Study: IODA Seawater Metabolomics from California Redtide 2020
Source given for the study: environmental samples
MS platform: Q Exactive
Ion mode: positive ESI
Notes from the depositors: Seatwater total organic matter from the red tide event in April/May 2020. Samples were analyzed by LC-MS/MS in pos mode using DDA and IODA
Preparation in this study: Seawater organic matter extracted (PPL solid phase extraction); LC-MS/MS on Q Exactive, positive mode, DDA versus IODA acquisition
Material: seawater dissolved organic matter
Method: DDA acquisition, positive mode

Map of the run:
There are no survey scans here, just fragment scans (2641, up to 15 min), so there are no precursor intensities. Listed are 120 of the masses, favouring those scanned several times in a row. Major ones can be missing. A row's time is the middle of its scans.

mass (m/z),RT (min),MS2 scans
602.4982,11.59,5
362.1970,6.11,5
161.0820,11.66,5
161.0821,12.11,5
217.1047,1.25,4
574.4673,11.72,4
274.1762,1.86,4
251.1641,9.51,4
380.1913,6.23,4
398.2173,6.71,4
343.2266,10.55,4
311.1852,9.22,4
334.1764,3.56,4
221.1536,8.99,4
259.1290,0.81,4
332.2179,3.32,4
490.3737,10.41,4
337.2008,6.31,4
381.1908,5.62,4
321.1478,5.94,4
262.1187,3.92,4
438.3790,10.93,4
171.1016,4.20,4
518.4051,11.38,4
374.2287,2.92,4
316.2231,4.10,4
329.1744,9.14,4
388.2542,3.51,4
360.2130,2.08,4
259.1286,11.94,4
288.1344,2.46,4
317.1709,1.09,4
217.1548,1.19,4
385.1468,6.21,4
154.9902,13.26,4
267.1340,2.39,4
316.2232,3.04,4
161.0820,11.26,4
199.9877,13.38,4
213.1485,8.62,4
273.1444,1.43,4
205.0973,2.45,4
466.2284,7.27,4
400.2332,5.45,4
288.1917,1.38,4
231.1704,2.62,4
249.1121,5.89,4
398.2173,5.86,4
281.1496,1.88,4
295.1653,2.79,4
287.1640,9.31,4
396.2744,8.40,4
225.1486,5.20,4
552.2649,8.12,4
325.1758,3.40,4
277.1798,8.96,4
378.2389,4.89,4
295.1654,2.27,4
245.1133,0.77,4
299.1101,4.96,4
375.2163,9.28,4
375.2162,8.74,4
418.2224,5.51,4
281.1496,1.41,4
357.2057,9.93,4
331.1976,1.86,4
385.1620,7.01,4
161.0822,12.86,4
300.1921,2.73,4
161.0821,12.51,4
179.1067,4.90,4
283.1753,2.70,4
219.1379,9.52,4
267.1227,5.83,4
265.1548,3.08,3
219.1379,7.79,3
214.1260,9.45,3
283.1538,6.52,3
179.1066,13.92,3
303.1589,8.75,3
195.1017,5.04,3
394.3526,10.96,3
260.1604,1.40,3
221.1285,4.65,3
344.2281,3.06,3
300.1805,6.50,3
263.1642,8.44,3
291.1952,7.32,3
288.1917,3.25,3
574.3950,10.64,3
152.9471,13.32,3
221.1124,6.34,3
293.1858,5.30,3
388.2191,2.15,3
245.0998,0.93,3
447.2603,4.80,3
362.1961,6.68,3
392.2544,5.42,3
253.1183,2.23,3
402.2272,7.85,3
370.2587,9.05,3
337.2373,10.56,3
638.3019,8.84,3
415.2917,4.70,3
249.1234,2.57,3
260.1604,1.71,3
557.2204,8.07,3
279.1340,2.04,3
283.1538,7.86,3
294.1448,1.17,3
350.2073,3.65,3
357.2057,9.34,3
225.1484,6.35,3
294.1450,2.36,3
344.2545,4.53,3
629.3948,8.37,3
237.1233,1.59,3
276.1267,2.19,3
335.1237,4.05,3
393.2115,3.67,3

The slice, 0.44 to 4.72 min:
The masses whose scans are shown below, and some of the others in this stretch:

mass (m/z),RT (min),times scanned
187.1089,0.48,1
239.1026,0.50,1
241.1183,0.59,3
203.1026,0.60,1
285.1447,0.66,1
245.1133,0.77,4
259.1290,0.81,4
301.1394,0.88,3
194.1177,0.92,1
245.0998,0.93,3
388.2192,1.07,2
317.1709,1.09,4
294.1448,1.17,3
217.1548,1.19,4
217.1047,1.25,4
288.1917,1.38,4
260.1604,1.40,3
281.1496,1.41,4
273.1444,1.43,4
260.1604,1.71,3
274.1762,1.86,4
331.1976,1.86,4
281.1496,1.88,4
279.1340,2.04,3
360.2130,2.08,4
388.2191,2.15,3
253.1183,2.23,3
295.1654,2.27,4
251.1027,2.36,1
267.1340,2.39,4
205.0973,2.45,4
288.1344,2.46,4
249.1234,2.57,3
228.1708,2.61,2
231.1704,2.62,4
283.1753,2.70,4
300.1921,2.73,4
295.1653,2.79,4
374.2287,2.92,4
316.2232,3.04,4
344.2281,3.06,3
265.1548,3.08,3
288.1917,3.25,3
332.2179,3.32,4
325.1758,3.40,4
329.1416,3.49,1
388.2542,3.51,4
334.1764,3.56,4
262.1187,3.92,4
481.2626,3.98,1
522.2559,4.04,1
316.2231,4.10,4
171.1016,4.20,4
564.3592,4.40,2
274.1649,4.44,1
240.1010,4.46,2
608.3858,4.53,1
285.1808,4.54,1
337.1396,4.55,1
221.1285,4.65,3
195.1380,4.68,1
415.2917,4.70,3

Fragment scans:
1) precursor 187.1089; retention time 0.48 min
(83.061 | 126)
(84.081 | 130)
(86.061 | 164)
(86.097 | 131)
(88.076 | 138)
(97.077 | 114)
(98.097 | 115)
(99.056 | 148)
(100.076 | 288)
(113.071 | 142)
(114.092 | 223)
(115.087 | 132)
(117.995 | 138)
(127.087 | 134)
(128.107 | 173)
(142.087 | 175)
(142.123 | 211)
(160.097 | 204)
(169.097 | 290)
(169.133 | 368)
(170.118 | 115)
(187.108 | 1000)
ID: C8H15N2O3+; most likely C8H14N2O3 as [M+H]+. No structure assigned.
Peaks:
- 187.108 precursor
- 169.097 C8H13N2O2+
- 160.097 C7H14NO3+
- 142.087 C7H12NO2+
- 128.107 C7H14NO+
- 127.087 C6H11N2O+
- 115.087 C5H11N2O+
- 114.092 C6H12NO+
- 113.071 C5H9N2O+
- 100.076 C5H10NO+
- 99.056 C4H7N2O+
- 98.097 C6H12N+
- 97.077 C5H9N2+
- 88.076 C4H10NO+
- 86.097 C5H12N+
- 86.061 C4H8NO+
- 84.081 C5H10N+
- 83.061 C4H7N2+

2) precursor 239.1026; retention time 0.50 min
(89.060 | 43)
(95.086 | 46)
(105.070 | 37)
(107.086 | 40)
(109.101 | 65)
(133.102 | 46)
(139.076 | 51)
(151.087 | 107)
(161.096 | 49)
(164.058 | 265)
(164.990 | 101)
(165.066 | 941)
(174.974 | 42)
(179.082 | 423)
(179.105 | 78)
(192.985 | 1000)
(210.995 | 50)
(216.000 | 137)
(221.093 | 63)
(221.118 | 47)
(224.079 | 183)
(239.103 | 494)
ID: Ion formula probably C11H15N2O4+.
Peaks:
- 239.103 precursor
- 224.079 C10H12N2O4+•
- 221.093 C11H13N2O3+
- 179.082 C9H11N2O2+
- 165.066 C8H9N2O2+
- 164.058 C8H8N2O2+•
- 151.087 C8H11N2O+
- 139.076 C8H11O2+
- 109.101 C8H13+
- 95.086 C7H11+
- 89.060 C4H9O2+

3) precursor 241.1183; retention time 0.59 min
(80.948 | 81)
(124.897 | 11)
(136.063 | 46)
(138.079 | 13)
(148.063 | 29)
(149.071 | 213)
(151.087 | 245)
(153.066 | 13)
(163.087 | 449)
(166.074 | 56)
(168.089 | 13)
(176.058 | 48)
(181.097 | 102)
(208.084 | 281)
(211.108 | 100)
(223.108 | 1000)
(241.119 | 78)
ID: C11H17N2O4+; most likely C11H16N2O4 as [M+H]+. No structure assigned. Likely class: Benzene and substituted derivatives.
Peaks:
- 241.119 precursor
- 223.108 C11H15N2O3+
- 211.108 C10H15N2O3+
- 208.084 C10H12N2O3+•
- 181.097 C9H13N2O2+
- 163.087 C9H11N2O+
- 151.087 C8H11N2O+
- 149.071 C8H9N2O+

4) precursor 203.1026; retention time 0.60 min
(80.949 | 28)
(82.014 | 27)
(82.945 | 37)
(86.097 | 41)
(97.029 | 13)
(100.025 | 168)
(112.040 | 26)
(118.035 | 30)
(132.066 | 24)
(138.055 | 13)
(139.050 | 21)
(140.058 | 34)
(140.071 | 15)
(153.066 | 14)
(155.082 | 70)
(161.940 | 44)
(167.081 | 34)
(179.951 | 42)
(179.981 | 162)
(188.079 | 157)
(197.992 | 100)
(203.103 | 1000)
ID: Ion formula C8H15N2O4+; adduct and structure open. This scan alone may not settle the call.

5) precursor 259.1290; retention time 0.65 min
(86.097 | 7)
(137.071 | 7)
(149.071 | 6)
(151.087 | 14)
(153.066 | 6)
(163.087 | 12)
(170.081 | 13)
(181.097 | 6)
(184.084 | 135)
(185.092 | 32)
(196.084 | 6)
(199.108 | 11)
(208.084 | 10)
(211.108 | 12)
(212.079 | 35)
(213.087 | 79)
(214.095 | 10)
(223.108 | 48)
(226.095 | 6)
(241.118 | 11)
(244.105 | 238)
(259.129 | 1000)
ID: C11H19N2O5+; most likely C11H18N2O5 as [M+H]+. No structure assigned.
Peaks:
- 259.129 precursor
- 244.105 C10H16N2O5+•
- 241.118 C11H17N2O4+
- 223.108 C11H15N2O3+
- 213.087 C9H13N2O4+
- 212.079 C9H12N2O4+•
- 211.108 C10H15N2O3+
- 199.108 C9H15N2O3+
- 185.092 C8H13N2O3+
- 184.084 C8H12N2O3+•
- 170.081 C8H12NO3+
- 163.087 C9H11N2O+
- 151.087 C8H11N2O+
Candidates for C11H18N2O5 [M+H]+, with the chance of each:
- aplysiapalythine C, CN=C1CC(O)(CO)CC(NCC(=O)O)=C1OC, p=0.29
- COC1=C(NC=C(O)CO)CC(O)(CO)CC1=N (in silico), p=0.06
- not listed, p=0.65

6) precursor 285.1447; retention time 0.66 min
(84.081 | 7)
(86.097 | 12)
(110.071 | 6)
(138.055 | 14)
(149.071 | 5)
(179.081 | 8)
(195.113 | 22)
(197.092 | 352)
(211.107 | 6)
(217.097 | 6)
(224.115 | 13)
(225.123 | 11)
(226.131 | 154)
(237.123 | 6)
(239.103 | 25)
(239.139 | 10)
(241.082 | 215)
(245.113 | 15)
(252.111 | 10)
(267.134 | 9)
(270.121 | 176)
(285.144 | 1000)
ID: Palythene, C13H20N2O5, [M+H]+, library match (level 2). SMILES CC=CNC1=C(OC)C(=NCC(=O)O)CC(O)(CO)C1 The isomer CCC=NC1=C(OC)C(=NCC(=O)O)CC(O)(CO)C1 fits about as well.
Peaks:
- 285.144 precursor
- 270.121 C12H18N2O5+•
- 267.134 C13H19N2O4+
- 241.082 C10H13N2O5+
- 239.103 C11H15N2O4+
- 226.131 C11H18N2O3+•
- 197.092 C9H13N2O3+
- 195.113 C10H15N2O2+
- 179.081 C9H11N2O2+
- 138.055 C7H8NO2+

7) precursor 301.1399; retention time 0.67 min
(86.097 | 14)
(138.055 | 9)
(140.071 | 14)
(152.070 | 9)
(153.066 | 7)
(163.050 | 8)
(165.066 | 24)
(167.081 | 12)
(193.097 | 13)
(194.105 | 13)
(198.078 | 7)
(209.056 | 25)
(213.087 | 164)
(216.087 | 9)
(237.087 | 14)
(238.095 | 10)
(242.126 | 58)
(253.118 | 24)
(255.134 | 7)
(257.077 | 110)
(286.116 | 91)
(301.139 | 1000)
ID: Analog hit: a known compound | CCC=NC1=C(OC)C(=NCC(=O)O)CC(O)(CO)C1 | [M+H]+ | delta +15.9949 | +O. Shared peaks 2, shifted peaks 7. So [M+H]+ of C13H20N2O6. Treat the relationship as a lead only.
Peaks:
- 301.139 precursor
- 286.116 C12H18N2O6+•
- 257.077 C10H13N2O6+
- 255.134 C12H19N2O4+
- 242.126 C11H18N2O4+•
- 213.087 C9H13N2O4+
- 193.097 C10H13N2O2+
- 138.055 C7H8NO2+

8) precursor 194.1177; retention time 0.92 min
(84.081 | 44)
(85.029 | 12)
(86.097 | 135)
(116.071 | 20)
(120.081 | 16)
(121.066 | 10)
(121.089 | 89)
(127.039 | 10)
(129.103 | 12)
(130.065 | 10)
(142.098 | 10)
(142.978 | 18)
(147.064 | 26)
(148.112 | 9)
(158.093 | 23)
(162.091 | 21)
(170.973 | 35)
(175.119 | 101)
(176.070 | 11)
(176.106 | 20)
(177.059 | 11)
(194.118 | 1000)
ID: Ion formula probably C11H16NO2+.
Peaks:
- 194.118 precursor
- 176.106 C11H14NO+
- 162.091 C10H12NO+
- 148.112 C10H14N+
- 130.065 C9H8N+
- 121.066 C8H9O+
- 120.081 C8H10N+
- 116.071 C5H10NO2+
- 86.097 C5H12N+
- 85.029 C4H5O2+
- 84.081 C5H10N+

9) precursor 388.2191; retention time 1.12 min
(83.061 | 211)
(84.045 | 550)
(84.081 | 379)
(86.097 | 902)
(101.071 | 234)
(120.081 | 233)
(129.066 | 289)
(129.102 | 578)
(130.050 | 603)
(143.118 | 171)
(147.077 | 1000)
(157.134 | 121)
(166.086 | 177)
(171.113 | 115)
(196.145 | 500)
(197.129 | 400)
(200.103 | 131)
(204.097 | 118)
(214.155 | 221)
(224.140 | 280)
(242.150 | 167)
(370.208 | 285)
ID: [M+H]+ of C16H29N5O6; a weak lead is Gln-Leu-Gln, CC(C)CC(NC(=O)C(N)CCC(N)=O)C(=O)NC(CCC(N)=O)C(=O)O or something close to it.
Peaks:
- 370.208 C16H28N5O5+
- 242.150 C11H20N3O3+
- 224.140 C11H18N3O2+
- 214.155 C10H20N3O2+
- 204.097 C7H14N3O4+
- 200.103 C8H14N3O3+
- 197.129 C10H17N2O2+
- 196.145 C10H18N3O+
- 171.113 C8H15N2O2+
- 166.086 C9H12NO2+
- 157.134 C8H17N2O+
- 147.077 C5H11N2O3+
- 143.118 C7H15N2O+
- 130.050 C5H8NO3+
- 129.102 C6H13N2O+
- 129.066 C5H9N2O2+
- 120.081 C8H10N+
- 101.071 C4H9N2O+
- 86.097 C5H12N+
- 84.081 C5H10N+
- 84.045 C4H6NO+
- 83.061 C4H7N2+
Candidates for C16H29N5O6 [M+H]+, with the chance of each:
- Gln-Leu-Gln, CC(C)CC(NC(=O)C(N)CCC(N)=O)C(=O)NC(CCC(N)=O)C(=O)O, p=0.14
- not listed, p=0.86

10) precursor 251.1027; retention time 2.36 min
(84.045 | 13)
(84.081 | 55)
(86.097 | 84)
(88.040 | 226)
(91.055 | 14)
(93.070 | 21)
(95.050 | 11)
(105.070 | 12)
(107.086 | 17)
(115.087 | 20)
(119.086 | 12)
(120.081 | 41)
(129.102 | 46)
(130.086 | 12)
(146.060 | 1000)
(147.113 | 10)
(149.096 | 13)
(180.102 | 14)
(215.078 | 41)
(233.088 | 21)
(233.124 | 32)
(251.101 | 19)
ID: Ion formula probably C12H15N2O4+.
Peaks:
- 251.101 precursor
- 146.060 C9H8NO+
- 120.081 C8H10N+
- 88.040 C3H6NO2+
- 84.081 C5H10N+

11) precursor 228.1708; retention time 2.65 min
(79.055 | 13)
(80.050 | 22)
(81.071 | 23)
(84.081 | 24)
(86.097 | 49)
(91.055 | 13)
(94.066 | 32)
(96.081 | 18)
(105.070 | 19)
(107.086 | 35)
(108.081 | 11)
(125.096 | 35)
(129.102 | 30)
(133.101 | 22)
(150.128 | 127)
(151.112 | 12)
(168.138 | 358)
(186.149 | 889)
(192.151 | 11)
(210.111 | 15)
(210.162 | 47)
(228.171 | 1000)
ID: Ion formula probably C11H22N3O2+.
Peaks:
- 228.171 precursor
- 186.149 C10H20NO2+
- 168.138 C10H18NO+
- 150.128 C10H16N+
- 86.097 C5H12N+

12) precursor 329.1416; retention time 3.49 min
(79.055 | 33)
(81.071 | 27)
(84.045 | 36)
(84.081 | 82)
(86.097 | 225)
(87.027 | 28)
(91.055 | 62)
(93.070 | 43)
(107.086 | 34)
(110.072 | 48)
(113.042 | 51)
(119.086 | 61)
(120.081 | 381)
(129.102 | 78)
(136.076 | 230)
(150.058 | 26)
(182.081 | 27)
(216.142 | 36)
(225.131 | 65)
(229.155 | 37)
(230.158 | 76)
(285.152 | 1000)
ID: Neutral losses: CO2 to 285.152. Low-mass fragments fit 136.076 C8H10NO+, 129.102 C6H13N2O+, 120.081 C8H10N+, 119.086 C9H11+, 91.055 C7H7+, 86.097 C5H12N+, 84.081 C5H10N+. Often a marker: 136.076 (tyrosine immonium), 120.081 (phenylalanine immonium), 86.097 (leucine or isoleucine immonium); isomers are possible.

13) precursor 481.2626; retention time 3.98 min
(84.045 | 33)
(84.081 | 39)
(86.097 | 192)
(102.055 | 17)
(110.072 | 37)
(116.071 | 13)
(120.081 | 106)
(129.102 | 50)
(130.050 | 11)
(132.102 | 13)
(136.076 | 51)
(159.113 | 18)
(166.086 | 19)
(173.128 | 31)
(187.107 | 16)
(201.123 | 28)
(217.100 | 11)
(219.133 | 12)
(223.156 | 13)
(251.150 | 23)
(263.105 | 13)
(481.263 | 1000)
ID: C21H38N4NaO7+; most likely C21H38N4O7 as [M+Na]+. No structure assigned. Another ion of the same compound would help confirm this.
Peaks:
- 481.263 precursor
- 223.156 C11H19N4O+
- 201.123 C9H17N2O3+
- 187.107 C8H15N2O3+
- 173.128 C8H17N2O2+
- 166.086 C9H12NO2+
- 159.113 C7H15N2O2+
- 136.076 C8H10NO+
- 132.102 C6H14NO2+
- 130.050 C5H8NO3+
- 129.102 C6H13N2O+
- 120.081 C8H10N+
- 116.071 C5H10NO2+
- 110.072 C5H8N3+
- 102.055 C4H8NO2+
- 86.097 C5H12N+
- 84.081 C5H10N+
- 84.045 C4H6NO+

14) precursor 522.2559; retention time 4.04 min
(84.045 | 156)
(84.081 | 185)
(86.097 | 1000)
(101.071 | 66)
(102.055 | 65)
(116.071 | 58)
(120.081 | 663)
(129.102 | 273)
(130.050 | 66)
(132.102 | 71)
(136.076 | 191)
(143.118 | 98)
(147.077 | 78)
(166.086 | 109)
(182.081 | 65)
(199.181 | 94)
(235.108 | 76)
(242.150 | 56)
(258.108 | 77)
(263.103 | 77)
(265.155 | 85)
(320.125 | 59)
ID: Ion formula probably C24H36N5O8+.
Peaks:
- 320.125 C15H18N3O5+
- 265.155 C14H21N2O3+
- 263.103 C13H15N2O4+
- 258.108 C10H16N3O5+
- 242.150 C11H20N3O3+
- 235.108 C12H15N2O3+
- 199.181 C11H23N2O+
- 182.081 C9H12NO3+
- 166.086 C9H12NO2+
- 147.077 C5H11N2O3+
- 143.118 C7H15N2O+
- 136.076 C8H10NO+
- 132.102 C6H14NO2+
- 130.050 C5H8NO3+
- 129.102 C6H13N2O+
- 120.081 C8H10N+
- 116.071 C5H10NO2+
- 102.055 C4H8NO2+
- 101.071 C4H9N2O+
- 86.097 C5H12N+
- 84.081 C5H10N+
- 84.045 C4H6NO+
Candidates for C24H35N5O8 [M+H]+, with the chance of each:
- CC(=O)NC(CO)C(=O)NC(CC(C)C)C(=O)NC(CC(N)=O)C(=O)NC(Cc1ccccc1)C(=O)O, p=0.06
- CC(C)CC(N)C(=O)NC(CC(=O)O)C(=O)NC(Cc1ccccc1)C(=O)NC(CCC(N)=O)C(=O)O (in silico), p=0.03
- CCC(C)C(NC(=O)C(CC(=O)O)NC(=O)C(N)Cc1ccccc1)C(=O)NC(CCC(N)=O)C(=O)O (in silico), p=0.03
- not listed, p=0.88

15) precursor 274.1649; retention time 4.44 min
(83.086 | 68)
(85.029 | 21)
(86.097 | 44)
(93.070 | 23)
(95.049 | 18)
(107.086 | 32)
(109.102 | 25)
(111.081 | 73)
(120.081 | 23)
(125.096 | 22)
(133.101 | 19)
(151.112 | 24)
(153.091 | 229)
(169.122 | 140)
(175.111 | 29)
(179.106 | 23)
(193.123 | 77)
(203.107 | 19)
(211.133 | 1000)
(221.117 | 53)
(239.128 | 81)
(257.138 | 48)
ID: Ion formula C13H24NO5+; adduct and structure open.
Peaks:
- 257.138 C13H21O5+
- 239.128 C13H19O4+
- 221.117 C13H17O3+
- 211.133 C12H19O3+
- 193.123 C12H17O2+
- 169.122 C10H17O2+
- 153.091 C9H13O2+
- 111.081 C7H11O+
- 83.086 C6H11+

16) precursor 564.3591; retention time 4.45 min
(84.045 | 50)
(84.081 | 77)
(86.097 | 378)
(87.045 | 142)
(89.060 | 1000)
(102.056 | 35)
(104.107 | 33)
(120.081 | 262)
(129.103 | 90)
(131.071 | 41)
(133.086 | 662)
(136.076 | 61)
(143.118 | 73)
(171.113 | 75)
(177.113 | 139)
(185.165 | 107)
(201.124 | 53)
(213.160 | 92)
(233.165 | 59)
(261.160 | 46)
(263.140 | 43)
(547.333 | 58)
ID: Ion formula C24H54NO13+; adduct and structure open. Likely class: Organooxygen compounds.
Peaks:
- 547.333 C24H51O13+
- 177.113 C8H17O4+
- 131.071 C6H11O3+
- 89.060 C4H9O2+
- 87.045 C4H7O2+

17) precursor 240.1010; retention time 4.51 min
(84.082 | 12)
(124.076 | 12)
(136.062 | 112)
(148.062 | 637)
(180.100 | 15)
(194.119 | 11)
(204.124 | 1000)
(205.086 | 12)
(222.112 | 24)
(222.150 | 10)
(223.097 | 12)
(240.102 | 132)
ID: Ion formula probably C10H15ClN5+.
Peaks:
- 240.102 precursor
- 204.124 C10H14N5+
- 148.062 C6H6N5+
- 136.062 C5H6N5+

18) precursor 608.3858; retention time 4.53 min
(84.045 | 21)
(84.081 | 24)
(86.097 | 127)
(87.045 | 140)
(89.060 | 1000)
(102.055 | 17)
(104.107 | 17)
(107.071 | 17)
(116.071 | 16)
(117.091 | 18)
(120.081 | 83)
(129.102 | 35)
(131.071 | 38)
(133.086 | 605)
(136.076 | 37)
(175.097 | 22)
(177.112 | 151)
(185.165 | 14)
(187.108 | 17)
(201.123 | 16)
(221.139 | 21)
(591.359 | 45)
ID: Ion formula C26H58NO14+; adduct and structure open.
Peaks:
- 591.359 C26H55O14+
- 177.112 C8H17O4+
- 89.060 C4H9O2+
- 87.045 C4H7O2+

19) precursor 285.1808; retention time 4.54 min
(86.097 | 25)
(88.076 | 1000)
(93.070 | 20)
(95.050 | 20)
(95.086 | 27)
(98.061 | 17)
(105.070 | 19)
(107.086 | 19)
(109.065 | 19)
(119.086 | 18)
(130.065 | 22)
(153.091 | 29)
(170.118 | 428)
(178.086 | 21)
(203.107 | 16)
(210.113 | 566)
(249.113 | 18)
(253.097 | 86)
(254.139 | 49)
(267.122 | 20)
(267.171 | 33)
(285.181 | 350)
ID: Ion formula probably C14H25N2O4+.
Peaks:
- 285.181 precursor
- 254.139 C13H20NO4+
- 210.113 C11H16NO3+
- 170.118 C9H16NO2+
- 88.076 C4H10NO+

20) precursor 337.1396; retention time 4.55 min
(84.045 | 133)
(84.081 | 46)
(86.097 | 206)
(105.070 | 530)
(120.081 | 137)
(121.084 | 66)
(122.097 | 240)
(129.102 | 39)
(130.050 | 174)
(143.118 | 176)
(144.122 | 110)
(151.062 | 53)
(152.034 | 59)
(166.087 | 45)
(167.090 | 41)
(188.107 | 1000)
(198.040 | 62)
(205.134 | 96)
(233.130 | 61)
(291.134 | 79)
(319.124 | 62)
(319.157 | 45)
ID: C16H21N2O6+; most likely C16H20N2O6 as [M+H]+. No structure assigned.
Peaks:
- 291.134 C15H19N2O4+
- 205.134 C12H17N2O+
- 198.040 C8H8NO5+
- 188.107 C12H14NO+
- 166.087 C9H12NO2+
- 152.034 C7H6NO3+
- 143.118 C7H15N2O+
- 130.050 C5H8NO3+
- 122.097 C8H12N+
- 120.081 C8H10N+
- 105.070 C8H9+
- 86.097 C5H12N+
- 84.081 C5H10N+
- 84.045 C4H6NO+

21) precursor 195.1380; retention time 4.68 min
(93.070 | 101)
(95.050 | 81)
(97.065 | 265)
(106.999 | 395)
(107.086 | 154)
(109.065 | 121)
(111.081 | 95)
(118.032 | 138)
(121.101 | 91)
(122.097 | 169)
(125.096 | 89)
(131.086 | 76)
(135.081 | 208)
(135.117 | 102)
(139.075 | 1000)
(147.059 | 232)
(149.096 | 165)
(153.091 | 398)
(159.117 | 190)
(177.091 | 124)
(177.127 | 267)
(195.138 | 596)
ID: C12H19O2+; most likely C12H18O2 as [M+H]+. No structure assigned.
Peaks:
- 195.138 precursor
- 177.127 C12H17O+
- 159.117 C12H15+
- 153.091 C9H13O2+
- 149.096 C10H13O+
- 139.075 C8H11O2+
- 135.117 C10H15+
- 135.081 C9H11O+
- 125.096 C8H13O+
- 111.081 C7H11O+
- 109.065 C7H9O+
- 107.086 C8H11+
- 97.065 C6H9O+
- 95.050 C6H7O+
- 93.070 C7H9+

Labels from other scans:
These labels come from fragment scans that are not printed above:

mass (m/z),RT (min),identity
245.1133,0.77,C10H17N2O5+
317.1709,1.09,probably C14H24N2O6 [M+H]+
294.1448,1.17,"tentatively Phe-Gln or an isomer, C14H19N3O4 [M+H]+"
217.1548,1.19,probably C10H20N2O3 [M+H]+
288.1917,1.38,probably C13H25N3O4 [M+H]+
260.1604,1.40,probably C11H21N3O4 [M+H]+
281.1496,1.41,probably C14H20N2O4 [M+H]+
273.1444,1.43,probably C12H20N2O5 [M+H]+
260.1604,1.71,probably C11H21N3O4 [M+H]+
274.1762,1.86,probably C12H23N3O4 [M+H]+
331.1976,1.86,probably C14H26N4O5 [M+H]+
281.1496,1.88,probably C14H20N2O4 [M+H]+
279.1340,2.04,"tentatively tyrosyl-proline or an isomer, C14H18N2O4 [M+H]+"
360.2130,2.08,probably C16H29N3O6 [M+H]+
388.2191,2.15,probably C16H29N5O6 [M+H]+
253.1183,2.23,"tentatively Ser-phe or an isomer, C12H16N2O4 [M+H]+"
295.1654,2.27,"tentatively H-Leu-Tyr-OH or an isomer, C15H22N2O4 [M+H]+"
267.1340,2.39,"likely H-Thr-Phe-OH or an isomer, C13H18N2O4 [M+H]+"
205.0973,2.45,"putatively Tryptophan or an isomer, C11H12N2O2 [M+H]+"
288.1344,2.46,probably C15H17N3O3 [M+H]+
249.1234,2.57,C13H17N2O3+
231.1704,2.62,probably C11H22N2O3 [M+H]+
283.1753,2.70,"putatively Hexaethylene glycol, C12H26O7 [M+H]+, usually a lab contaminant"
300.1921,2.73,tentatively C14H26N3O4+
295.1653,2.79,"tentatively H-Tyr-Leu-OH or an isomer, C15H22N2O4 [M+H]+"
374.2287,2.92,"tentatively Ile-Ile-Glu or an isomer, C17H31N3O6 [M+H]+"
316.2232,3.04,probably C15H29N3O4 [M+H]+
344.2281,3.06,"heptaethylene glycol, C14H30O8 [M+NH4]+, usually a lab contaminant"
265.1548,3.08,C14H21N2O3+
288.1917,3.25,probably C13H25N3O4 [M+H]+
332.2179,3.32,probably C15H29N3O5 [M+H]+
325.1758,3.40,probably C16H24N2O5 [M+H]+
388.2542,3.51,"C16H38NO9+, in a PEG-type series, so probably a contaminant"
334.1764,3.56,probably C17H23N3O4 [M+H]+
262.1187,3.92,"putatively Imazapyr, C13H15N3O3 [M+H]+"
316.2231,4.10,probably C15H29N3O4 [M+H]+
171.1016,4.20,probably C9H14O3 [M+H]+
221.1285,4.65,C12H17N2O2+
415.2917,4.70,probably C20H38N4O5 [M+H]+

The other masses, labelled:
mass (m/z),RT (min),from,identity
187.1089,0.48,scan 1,probably C8H14N2O3 [M+H]+
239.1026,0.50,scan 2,tentatively C11H15N2O4+
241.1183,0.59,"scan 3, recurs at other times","probably C11H16N2O4 [M+H]+ (perhaps background, or a peak's tail)"
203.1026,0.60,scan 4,probably C8H15N2O4+
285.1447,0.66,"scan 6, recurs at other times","putatively Palythene or an isomer, C13H20N2O5 [M+H]+ (perhaps background, or a peak's tail)"
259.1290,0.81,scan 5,probably C11H18N2O5 [M+H]+
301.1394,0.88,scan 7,probably C13H20N2O6 [M+H]+
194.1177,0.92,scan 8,tentatively C11H16NO2+
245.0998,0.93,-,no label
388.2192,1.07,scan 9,"tentatively Gln-Leu-Gln or an isomer, C16H29N5O6 [M+H]+"
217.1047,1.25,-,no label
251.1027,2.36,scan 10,tentatively C12H15N2O4+
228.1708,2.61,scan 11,tentatively C11H22N3O2+
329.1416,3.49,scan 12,no label
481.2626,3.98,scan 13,probably C21H38N4O7 [M+Na]+
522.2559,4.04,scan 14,tentatively C24H36N5O8+
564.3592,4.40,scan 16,C24H54NO13+
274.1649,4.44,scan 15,C13H24NO5+
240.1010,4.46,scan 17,tentatively C10H15ClN5+
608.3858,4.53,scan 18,C26H58NO14+
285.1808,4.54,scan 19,tentatively C14H25N2O4+
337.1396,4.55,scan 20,probably C16H20N2O6 [M+H]+
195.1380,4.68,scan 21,probably C12H18O2 [M+H]+